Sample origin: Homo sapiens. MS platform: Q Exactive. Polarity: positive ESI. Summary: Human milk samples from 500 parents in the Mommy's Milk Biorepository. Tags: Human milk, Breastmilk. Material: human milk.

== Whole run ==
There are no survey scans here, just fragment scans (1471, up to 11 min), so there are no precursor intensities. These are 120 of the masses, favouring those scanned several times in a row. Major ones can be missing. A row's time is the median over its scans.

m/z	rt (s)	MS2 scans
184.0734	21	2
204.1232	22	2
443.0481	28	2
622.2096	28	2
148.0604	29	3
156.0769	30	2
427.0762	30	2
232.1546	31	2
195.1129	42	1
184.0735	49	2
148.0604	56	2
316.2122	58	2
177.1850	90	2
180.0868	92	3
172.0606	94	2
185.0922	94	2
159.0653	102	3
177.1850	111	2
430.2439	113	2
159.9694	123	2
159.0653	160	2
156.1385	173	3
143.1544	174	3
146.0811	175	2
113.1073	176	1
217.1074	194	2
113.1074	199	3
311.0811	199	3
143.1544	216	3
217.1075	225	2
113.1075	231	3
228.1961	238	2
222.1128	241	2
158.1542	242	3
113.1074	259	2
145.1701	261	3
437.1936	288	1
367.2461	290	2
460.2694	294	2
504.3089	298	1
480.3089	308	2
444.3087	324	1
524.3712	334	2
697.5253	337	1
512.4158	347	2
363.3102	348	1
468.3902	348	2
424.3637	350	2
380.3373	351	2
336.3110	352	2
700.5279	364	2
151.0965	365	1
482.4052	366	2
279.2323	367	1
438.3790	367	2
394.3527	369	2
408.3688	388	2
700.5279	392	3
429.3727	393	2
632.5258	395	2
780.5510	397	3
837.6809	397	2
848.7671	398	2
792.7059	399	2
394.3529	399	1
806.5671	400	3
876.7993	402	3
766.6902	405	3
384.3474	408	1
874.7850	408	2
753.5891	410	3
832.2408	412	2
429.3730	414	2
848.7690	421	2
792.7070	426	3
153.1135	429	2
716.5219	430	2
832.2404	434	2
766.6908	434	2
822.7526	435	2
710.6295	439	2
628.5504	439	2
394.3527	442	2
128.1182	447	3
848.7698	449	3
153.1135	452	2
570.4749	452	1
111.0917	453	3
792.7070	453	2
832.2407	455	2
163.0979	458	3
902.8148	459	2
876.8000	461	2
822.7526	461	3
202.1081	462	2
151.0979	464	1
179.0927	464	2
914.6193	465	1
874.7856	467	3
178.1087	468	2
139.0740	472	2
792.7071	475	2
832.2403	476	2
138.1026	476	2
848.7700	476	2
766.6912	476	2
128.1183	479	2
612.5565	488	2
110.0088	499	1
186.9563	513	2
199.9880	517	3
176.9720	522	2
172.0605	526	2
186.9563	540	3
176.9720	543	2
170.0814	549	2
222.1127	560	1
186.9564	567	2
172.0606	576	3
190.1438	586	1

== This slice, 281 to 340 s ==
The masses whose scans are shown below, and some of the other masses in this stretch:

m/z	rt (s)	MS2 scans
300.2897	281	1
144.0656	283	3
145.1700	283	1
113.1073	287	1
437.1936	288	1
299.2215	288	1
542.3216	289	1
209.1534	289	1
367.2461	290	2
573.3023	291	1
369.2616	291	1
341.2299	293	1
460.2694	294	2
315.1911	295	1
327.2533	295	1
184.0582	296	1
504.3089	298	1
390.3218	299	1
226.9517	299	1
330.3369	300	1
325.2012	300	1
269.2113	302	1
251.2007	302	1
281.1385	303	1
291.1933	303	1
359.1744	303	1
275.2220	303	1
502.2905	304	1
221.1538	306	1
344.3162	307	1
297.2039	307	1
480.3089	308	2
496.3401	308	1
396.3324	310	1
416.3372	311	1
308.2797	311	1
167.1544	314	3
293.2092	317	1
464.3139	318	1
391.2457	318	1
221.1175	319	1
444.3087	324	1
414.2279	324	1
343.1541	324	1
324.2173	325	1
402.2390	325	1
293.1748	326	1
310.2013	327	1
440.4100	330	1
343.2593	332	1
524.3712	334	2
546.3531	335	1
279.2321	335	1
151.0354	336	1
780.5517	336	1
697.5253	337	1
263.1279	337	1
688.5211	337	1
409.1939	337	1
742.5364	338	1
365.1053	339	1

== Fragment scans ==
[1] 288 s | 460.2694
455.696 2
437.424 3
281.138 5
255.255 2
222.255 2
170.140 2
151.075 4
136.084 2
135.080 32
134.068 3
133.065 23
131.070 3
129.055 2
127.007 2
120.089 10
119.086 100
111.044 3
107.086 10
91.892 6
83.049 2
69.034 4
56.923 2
Likely formula C26H34O6 ([M+NH4]+, ion C26H38NO6+). A better scan would help confirm this. Estimated probability 0.76.
Peaks: 281.138 C15H21O5+ (C11H17NO lost); 135.080 C9H11O+; 133.065 C9H9O+; 119.086 C9H11+; 107.086 C8H11+

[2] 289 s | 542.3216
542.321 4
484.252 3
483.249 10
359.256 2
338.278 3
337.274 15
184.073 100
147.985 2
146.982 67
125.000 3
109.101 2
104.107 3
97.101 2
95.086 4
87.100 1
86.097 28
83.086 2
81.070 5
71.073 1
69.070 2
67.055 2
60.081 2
Tentative composition C26H50NNaO7P+. Estimated probability 0.87. Likely class: Glycerophospholipids.
Peaks: 542.321 C26H50NNaO7P+ precursor; 483.249 C23H41NaO7P+ (C3H9N lost); 337.274 C21H37O3+; 146.982 C2H5NaO4P+; 86.097 C5H12N+; 81.070 C6H9+

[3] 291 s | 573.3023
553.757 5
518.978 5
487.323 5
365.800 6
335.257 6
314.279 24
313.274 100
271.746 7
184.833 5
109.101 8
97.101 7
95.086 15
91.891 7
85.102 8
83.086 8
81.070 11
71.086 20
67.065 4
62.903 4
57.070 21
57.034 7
Likely the lipid LPI 16:0 (C25H49O12P, [M+H]+). Estimated probability 0.88.
Peaks: 313.274 C19H37O3+; 109.101 C8H13+; 97.101 C7H13+; 95.086 C7H11+; 85.102 C6H13+; 83.086 C6H11+; 81.070 C6H9+; 71.086 C5H11+; 57.070 C4H9+; 57.034 C3H5O+

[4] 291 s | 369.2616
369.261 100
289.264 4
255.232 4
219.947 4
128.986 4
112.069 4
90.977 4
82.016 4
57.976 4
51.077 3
Tentative composition C19H38NaO5+. Another ion of the same compound would help confirm this.

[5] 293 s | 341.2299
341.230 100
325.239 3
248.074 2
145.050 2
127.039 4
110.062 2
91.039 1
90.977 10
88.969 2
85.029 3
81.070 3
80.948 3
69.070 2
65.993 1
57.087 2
Small ions: 127.039 C6H7O3+, 91.039 C3H7O3+, 85.029 C4H5O2+, 81.070 C6H9+, 69.070 C5H9+.

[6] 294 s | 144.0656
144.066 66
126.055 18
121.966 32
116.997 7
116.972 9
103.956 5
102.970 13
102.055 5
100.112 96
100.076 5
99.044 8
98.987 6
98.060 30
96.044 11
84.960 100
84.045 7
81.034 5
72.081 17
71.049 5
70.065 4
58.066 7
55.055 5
Composition C6H10NO3+; not identified further. Another ion of the same compound would help confirm this. Much of the strong signal is not assigned to this ion.

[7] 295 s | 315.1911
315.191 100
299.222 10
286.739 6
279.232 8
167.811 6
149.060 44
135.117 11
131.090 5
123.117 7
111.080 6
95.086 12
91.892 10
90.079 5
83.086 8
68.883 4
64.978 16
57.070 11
Small ions: 135.117 C10H15+, 123.117 C9H15+, 111.080 C7H11O+, 95.086 C7H11+, 83.086 C6H11+, 57.070 C4H9+.

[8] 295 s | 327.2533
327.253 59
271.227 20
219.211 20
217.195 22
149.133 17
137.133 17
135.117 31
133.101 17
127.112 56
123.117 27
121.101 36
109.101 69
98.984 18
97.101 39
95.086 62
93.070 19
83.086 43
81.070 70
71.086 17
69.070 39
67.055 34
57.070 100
Tentatively the lipid MG 16:1;O (C19H36O5, [M+H-H2O]+). Estimated probability 0.55.
Peaks: 327.253 C19H35O4+ precursor; 271.227 C16H31O3+ (C3H4O lost); 219.211 C16H27+ (C3H8O4 lost); 217.195 C16H25+; 149.133 C11H17+ (C8H18O4 lost); 137.133 C10H17+ (C9H18O4 lost); 135.117 C10H15+ (C9H20O4 lost); 133.101 C10H13+; 127.112 C8H15O+; 123.117 C9H15+; 121.101 C9H13+; 109.101 C8H13+; 97.101 C7H13+; 95.086 C7H11+; 93.070 C7H9+; 83.086 C6H11+; 81.070 C6H9+; 71.086 C5H11+; 69.070 C5H9+; 67.055 C5H7+; 57.070 C4H9+

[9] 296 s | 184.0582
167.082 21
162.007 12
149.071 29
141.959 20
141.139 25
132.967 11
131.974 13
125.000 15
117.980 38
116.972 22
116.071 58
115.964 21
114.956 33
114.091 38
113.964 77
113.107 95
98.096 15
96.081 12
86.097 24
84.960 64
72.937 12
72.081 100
Tentative composition C6H11NNaO4+. Much of the strong signal is not assigned to this ion.

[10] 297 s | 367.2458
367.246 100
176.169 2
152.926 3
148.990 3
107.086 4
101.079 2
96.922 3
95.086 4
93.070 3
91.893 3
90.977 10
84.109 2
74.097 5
Tentative composition C19H36NaO5+. Another ion of the same compound would help confirm this.

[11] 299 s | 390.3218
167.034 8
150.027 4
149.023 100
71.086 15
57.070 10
Likely formula C21H40O5 ([M+NH4]+, ion C21H44NO5+).

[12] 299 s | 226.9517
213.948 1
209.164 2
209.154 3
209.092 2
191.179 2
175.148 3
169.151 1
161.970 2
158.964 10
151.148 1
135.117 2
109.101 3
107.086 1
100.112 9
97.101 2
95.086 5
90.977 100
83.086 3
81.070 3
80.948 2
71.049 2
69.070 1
Reads as salt cluster ion. Estimated probability 0.97.

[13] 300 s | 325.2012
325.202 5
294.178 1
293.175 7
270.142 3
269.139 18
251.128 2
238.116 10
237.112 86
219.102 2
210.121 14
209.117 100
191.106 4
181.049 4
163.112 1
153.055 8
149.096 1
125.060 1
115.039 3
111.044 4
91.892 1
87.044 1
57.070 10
Likely formula C18H28O5 ([M+H]+, ion C18H29O5+). Estimated probability 0.83.
Peaks: 325.202 C18H29O5+ precursor; 293.175 C17H25O4+ (CH4O lost); 269.139 C14H21O5+ (C4H8 lost); 237.112 C13H17O4+ (C5H12O lost); 209.117 C12H17O3+ (C6H12O2 lost); 191.106 C12H15O2+ (C6H14O3 lost); 181.049 C9H9O4+ (C9H20O lost); 153.055 C8H9O3+ (C10H20O2 lost); 111.044 C6H7O2+; 57.070 C4H9+

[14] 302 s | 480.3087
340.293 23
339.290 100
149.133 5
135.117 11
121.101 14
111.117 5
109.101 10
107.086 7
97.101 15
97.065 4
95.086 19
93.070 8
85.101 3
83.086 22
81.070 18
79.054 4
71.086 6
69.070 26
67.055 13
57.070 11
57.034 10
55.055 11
Fragments are those of a lysophosphatidylethanolamine. Mass fits LPE 18:1, C23H46NO7P, as [M+H]+. Double-bond position and branching are not determined.
Peaks: 339.290 C21H39O3+ (C2H8NO4P lost); 149.133 C11H17+; 135.117 C10H15+; 121.101 C9H13+; 111.117 C8H15+; 109.101 C8H13+; 107.086 C8H11+; 97.101 C7H13+; 95.086 C7H11+; 93.070 C7H9+; 83.086 C6H11+; 81.070 C6H9+; 71.086 C5H11+; 69.070 C5H9+; 67.055 C5H7+; 57.070 C4H9+; 57.034 C3H5O+; 55.055 C4H7+

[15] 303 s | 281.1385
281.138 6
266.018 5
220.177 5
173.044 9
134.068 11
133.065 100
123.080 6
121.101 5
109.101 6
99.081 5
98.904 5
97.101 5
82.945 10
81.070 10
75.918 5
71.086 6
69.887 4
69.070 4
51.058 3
Likely formula C15H20O5 ([M+H]+, ion C15H21O5+). Estimated probability 0.71.
Peaks: 281.138 C15H21O5+ precursor; 173.044 C7H9O5+ (C8H12 lost); 133.065 C9H9O+ (C6H12O4 lost); 123.080 C8H11O+ (C7H10O4 lost); 121.101 C9H13+ (C6H8O5 lost); 109.101 C8H13+ (C7H8O5 lost); 99.081 C6H11O+ (C9H10O4 lost); 97.101 C7H13+ (C8H8O5 lost); 81.070 C6H9+; 71.086 C5H11+; 69.070 C5H9+

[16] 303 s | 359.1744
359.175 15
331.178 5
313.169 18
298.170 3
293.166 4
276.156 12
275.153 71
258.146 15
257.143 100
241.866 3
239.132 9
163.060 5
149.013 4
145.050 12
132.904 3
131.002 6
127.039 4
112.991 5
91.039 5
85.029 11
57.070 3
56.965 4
Neutral losses: CH2O2 to 313.169. Small ions: 145.050 C6H9O4+, 91.039 C3H7O3+, 85.029 C4H5O2+. Formula candidates: C14H33O6P2+, score 0.12.

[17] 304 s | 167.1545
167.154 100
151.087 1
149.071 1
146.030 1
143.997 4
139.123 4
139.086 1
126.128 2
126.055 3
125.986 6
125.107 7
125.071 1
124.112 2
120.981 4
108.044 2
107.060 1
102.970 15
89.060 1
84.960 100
Tentative composition C10H19N2+. The call may need more than this one scan. Much of the strong signal is not assigned to this ion.

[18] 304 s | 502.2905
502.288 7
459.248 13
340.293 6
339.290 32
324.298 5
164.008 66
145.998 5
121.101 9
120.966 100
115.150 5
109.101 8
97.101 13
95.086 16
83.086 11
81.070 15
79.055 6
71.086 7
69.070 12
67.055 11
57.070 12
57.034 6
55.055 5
Elutes with scan 14, and the two masses fit one molecule, C23H46NO7P, as [M+H]+ there and [M+Na]+ here. The ion is then C23H46NNaO7P+.
Peaks: 502.288 C23H46NNaO7P+ precursor; 459.248 C21H41NaO7P+ (C2H5N lost); 339.290 C21H39O3+ (C2H7NNaO4P lost); 164.008 C2H8NNaO4P+; 145.998 C2H6NNaO3P+; 121.101 C9H13+; 109.101 C8H13+; 97.101 C7H13+; 95.086 C7H11+; 83.086 C6H11+; 81.070 C6H9+; 79.055 C6H7+; 71.086 C5H11+; 69.070 C5H9+; 67.055 C5H7+; 57.070 C4H9+; 57.034 C3H5O+; 55.055 C4H7+

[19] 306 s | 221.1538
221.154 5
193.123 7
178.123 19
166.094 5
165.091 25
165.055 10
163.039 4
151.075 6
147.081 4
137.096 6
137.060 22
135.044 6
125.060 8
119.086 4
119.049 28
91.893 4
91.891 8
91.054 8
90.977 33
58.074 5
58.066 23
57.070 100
Likely 2,6-Di-tert-butyl-1,4-benzoquinone, CC(C)(C)C1=CC(=O)C=C(C(C)(C)C)C1=O (C14H20O2, [M+H]+). Estimated probability 0.81.
Possible structures for C14H20O2 [M+H]+ (probability): 0.81 2,6-Di-tert-butyl-1,4-benzoquinone, CC(C)(C)C1=CC(=O)C=C(C(C)(C)C)C1=O; 0.07 CC(C)(C)C1=CC(=O)C(C(C)(C)C)=CC1=O; 0.12 none of these
Peaks: 221.154 C14H21O2+ precursor; 193.123 C12H17O2+ (C2H4 lost); 165.091 C10H13O2+ (*C1=CC(=O)C=C(C(C)(C)C)C1=O); 151.075 C9H11O2+ (C5H10 lost); 147.081 C10H11O+ (C4H10O lost); 137.096 C9H13O+ (C5H8O lost); 137.060 C8H9O2+ (C6H12 lost); 135.044 C8H7O2+ (C6H14 lost); 125.060 C7H9O2+ (C7H12 lost); 119.086 C9H11+ (C5H10O2 lost); 119.049 C8H7O+ (C6H14O lost); 91.054 C7H7+ (C7H14O2 lost); 57.070 C4H9+ (*C(C)(C)C)

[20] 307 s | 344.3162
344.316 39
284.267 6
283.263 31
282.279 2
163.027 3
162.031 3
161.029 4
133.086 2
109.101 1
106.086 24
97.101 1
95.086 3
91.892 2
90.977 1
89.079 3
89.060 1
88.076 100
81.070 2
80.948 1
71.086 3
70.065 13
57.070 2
Tentatively N,N-bis(2-hydroxyethyl)hexadecanamide, CCCCCCCCCCCCCCCC(=O)N(CCO)CCO or a related isomer (C20H41NO3, [M+H]+). Estimated probability 0.65. Likely class: Fatty Acyls.
Peaks: 344.316 C20H42NO3+ precursor; 283.263 C18H35O2+ (C2H7NO lost); 106.086 C4H12NO2+; 88.076 C4H10NO+; 70.065 C4H8N+

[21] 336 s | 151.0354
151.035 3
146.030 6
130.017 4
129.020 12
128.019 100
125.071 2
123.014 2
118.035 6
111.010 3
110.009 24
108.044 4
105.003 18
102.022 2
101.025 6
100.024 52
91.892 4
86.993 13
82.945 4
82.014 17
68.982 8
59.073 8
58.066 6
Reads as magnesium adduct ion (MgC5H7N2O2+). A better scan would help confirm this. Estimated probability 0.77.

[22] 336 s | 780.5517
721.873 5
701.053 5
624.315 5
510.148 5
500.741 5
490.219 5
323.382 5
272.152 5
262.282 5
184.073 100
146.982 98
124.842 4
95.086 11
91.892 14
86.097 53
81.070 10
Tentative composition C42H80NNaO8P+. Estimated probability 0.88. Likely class: Glycerophospholipids.
Peaks: 146.982 C2H5NaO4P+; 95.086 C7H11+; 86.097 C5H12N+; 81.070 C6H9+

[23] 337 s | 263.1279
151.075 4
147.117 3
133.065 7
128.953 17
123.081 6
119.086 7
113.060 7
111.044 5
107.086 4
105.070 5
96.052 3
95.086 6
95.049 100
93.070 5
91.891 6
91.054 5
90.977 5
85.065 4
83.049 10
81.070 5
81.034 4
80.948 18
Likely formula C15H18O4 ([M+H]+, ion C15H19O4+). Estimated probability 0.86.
Peaks: 151.075 C9H11O2+ (C6H8O2 lost); 133.065 C9H9O+ (C6H10O3 lost); 123.081 C8H11O+ (C7H8O3 lost); 119.086 C9H11+ (C6H8O4 lost); 113.060 C6H9O2+ (C9H10O2 lost); 111.044 C6H7O2+ (C9H12O2 lost); 107.086 C8H11+ (C7H8O4 lost); 105.070 C8H9+ (C7H10O4 lost); 95.086 C7H11+ (C8H8O4 lost); 95.049 C6H7O+ (C9H12O3 lost); 93.070 C7H9+ (C8H10O4 lost); 91.054 C7H7+ (C8H12O4 lost); 83.049 C5H7O+ (C10H12O3 lost); 81.070 C6H9+ (C9H10O4 lost)

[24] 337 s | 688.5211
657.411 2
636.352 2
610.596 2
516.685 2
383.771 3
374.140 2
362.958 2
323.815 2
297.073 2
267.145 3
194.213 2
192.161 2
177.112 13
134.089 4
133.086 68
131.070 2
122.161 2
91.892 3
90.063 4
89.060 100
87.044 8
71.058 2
Likely formula C34H70O12 ([M+NH4]+, ion C34H74NO12+). Estimated probability 0.85.
Possible structures for C34H70O12 [M+NH4]+ (probability): 0.36 CCCCCCCCCCCCOCCOCCOCCOCCOCCOCCOCCOCCOCCOCCOCCO; 0.04 CCCCCCCCCCC(C)OCCOCCOCCOCCOCCOCCOCCOCCOCCOCCOCCO (in silico); 0.60 none of these
Peaks: 177.112 C8H17O4+; 133.086 C6H13O3+; 89.060 C4H9O2+; 87.044 C4H7O2+

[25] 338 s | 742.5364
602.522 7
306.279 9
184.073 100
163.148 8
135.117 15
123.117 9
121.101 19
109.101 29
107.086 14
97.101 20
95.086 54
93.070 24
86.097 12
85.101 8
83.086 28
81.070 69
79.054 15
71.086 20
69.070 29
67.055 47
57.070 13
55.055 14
Tentative composition C41H77NO8P+. Estimated probability 0.54.
Peaks: 306.279 C20H36NO+; 184.073 C5H15NO4P+; 163.148 C12H19+; 135.117 C10H15+; 123.117 C9H15+; 121.101 C9H13+; 109.101 C8H13+; 107.086 C8H11+; 97.101 C7H13+; 95.086 C7H11+; 93.070 C7H9+; 86.097 C5H12N+; 85.101 C6H13+; 83.086 C6H11+; 81.070 C6H9+; 79.054 C6H7+; 71.086 C5H11+; 69.070 C5H9+; 67.055 C5H7+; 57.070 C4H9+; 55.055 C4H7+

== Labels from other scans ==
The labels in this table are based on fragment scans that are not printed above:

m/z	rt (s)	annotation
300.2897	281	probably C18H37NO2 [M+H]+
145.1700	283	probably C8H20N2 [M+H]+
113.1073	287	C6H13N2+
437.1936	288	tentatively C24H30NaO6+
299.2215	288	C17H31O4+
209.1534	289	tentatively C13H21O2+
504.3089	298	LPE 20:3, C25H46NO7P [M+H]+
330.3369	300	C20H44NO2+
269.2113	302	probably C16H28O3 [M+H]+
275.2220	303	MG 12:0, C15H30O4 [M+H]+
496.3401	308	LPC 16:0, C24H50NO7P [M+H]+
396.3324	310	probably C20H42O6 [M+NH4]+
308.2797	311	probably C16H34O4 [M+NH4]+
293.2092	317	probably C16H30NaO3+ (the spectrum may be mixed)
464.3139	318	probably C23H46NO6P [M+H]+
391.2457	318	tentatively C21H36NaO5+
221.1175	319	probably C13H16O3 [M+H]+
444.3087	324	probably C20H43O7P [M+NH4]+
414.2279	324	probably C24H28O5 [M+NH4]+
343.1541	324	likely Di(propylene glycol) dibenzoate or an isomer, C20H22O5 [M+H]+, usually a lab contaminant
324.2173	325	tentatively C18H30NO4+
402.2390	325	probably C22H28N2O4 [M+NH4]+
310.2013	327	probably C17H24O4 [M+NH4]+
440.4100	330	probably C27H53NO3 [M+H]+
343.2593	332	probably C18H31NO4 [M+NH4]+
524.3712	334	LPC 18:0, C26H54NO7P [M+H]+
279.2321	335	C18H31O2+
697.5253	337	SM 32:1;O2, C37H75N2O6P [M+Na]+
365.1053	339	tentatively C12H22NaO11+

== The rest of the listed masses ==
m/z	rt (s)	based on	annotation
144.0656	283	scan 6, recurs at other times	probably C6H10NO3+ (the spectrum may be mixed) (perhaps background, or a peak's tail)
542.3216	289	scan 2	tentatively C26H50NNaO7P+
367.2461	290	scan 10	tentatively C19H36NaO5+
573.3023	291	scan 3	likely LPI 16:0, C25H49O12P [M+H]+
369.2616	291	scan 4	tentatively C19H38NaO5+
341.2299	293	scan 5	unknown
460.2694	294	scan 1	probably C26H34O6 [M+NH4]+
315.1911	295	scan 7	unknown
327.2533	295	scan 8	tentatively MG 16:1;O, C19H36O5 [M+H-H2O]+
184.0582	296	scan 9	tentatively C6H11NNaO4+ (the spectrum may be mixed)
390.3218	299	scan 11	probably C21H40O5 [M+NH4]+
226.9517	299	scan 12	probably a salt cluster ion
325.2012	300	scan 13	probably C18H28O5 [M+H]+
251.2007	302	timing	probably [M+H-H2O]+ of the molecule that gives 269.2113 (C16H28O3)
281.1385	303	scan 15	probably C15H20O5 [M+H]+
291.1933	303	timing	probably [M+Na]+ of the molecule that gives 269.2113 (C16H28O3)
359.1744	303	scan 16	unknown
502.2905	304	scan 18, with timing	probably [M+Na]+ of the molecule that gives 480.3089 (LPE 18:1)
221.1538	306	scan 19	likely 2,6-Di-tert-butyl-1,4-benzoquinone, C14H20O2 [M+H]+, usually a lab contaminant
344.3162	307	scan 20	tentatively N,N-bis(2-hydroxyethyl)hexadecanamide or an isomer, C20H41NO3 [M+H]+, usually a lab contaminant
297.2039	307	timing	probably [M+Na]+ of the molecule that gives 275.2220 (MG 12:0)
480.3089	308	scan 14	LPE 18:1, C23H46NO7P [M+H]+
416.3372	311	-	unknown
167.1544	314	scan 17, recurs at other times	tentatively C10H19N2+ (the spectrum may be mixed) (perhaps background, or a peak's tail)
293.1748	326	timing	probably [M+H]+ of the molecule that gives 310.2013 (C17H24O4)
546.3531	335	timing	probably [M+Na]+ of the molecule that gives 524.3712 (LPC 18:0)
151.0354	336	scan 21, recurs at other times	probably a magnesium adduct ion (perhaps background, or a peak's tail)
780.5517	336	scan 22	tentatively C42H80NNaO8P+
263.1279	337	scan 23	probably C15H18O4 [M+H]+
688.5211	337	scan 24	probably C34H70O12 [M+NH4]+, in a PEG-type series, so probably a contaminant
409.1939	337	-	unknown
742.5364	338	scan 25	tentatively C41H77NO8P+

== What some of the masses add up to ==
- At 302 s, 3 masses probably come from one molecule, C16H28O3: 269.2113 [M+H]+, 291.1933 [M+Na]+ and 251.2007 [M+H-H2O]+.
- At 303 s, 2 masses probably come from one molecule, MG 12:0 (C15H30O4): 275.2220 [M+H]+ and 297.2039 [M+Na]+.
- At 308 s, 2 masses probably come from one molecule, LPE 18:1 (C23H46NO7P): 480.3089 [M+H]+ and 502.2905 [M+Na]+.
- At 327 s, 2 masses probably come from one molecule, C17H24O4: 310.2013 [M+NH4]+ and 293.1748 [M+H]+.
- At 334 s, 2 masses probably come from one molecule, LPC 18:0 (C26H54NO7P): 524.3712 [M+H]+ and 546.3531 [M+Na]+.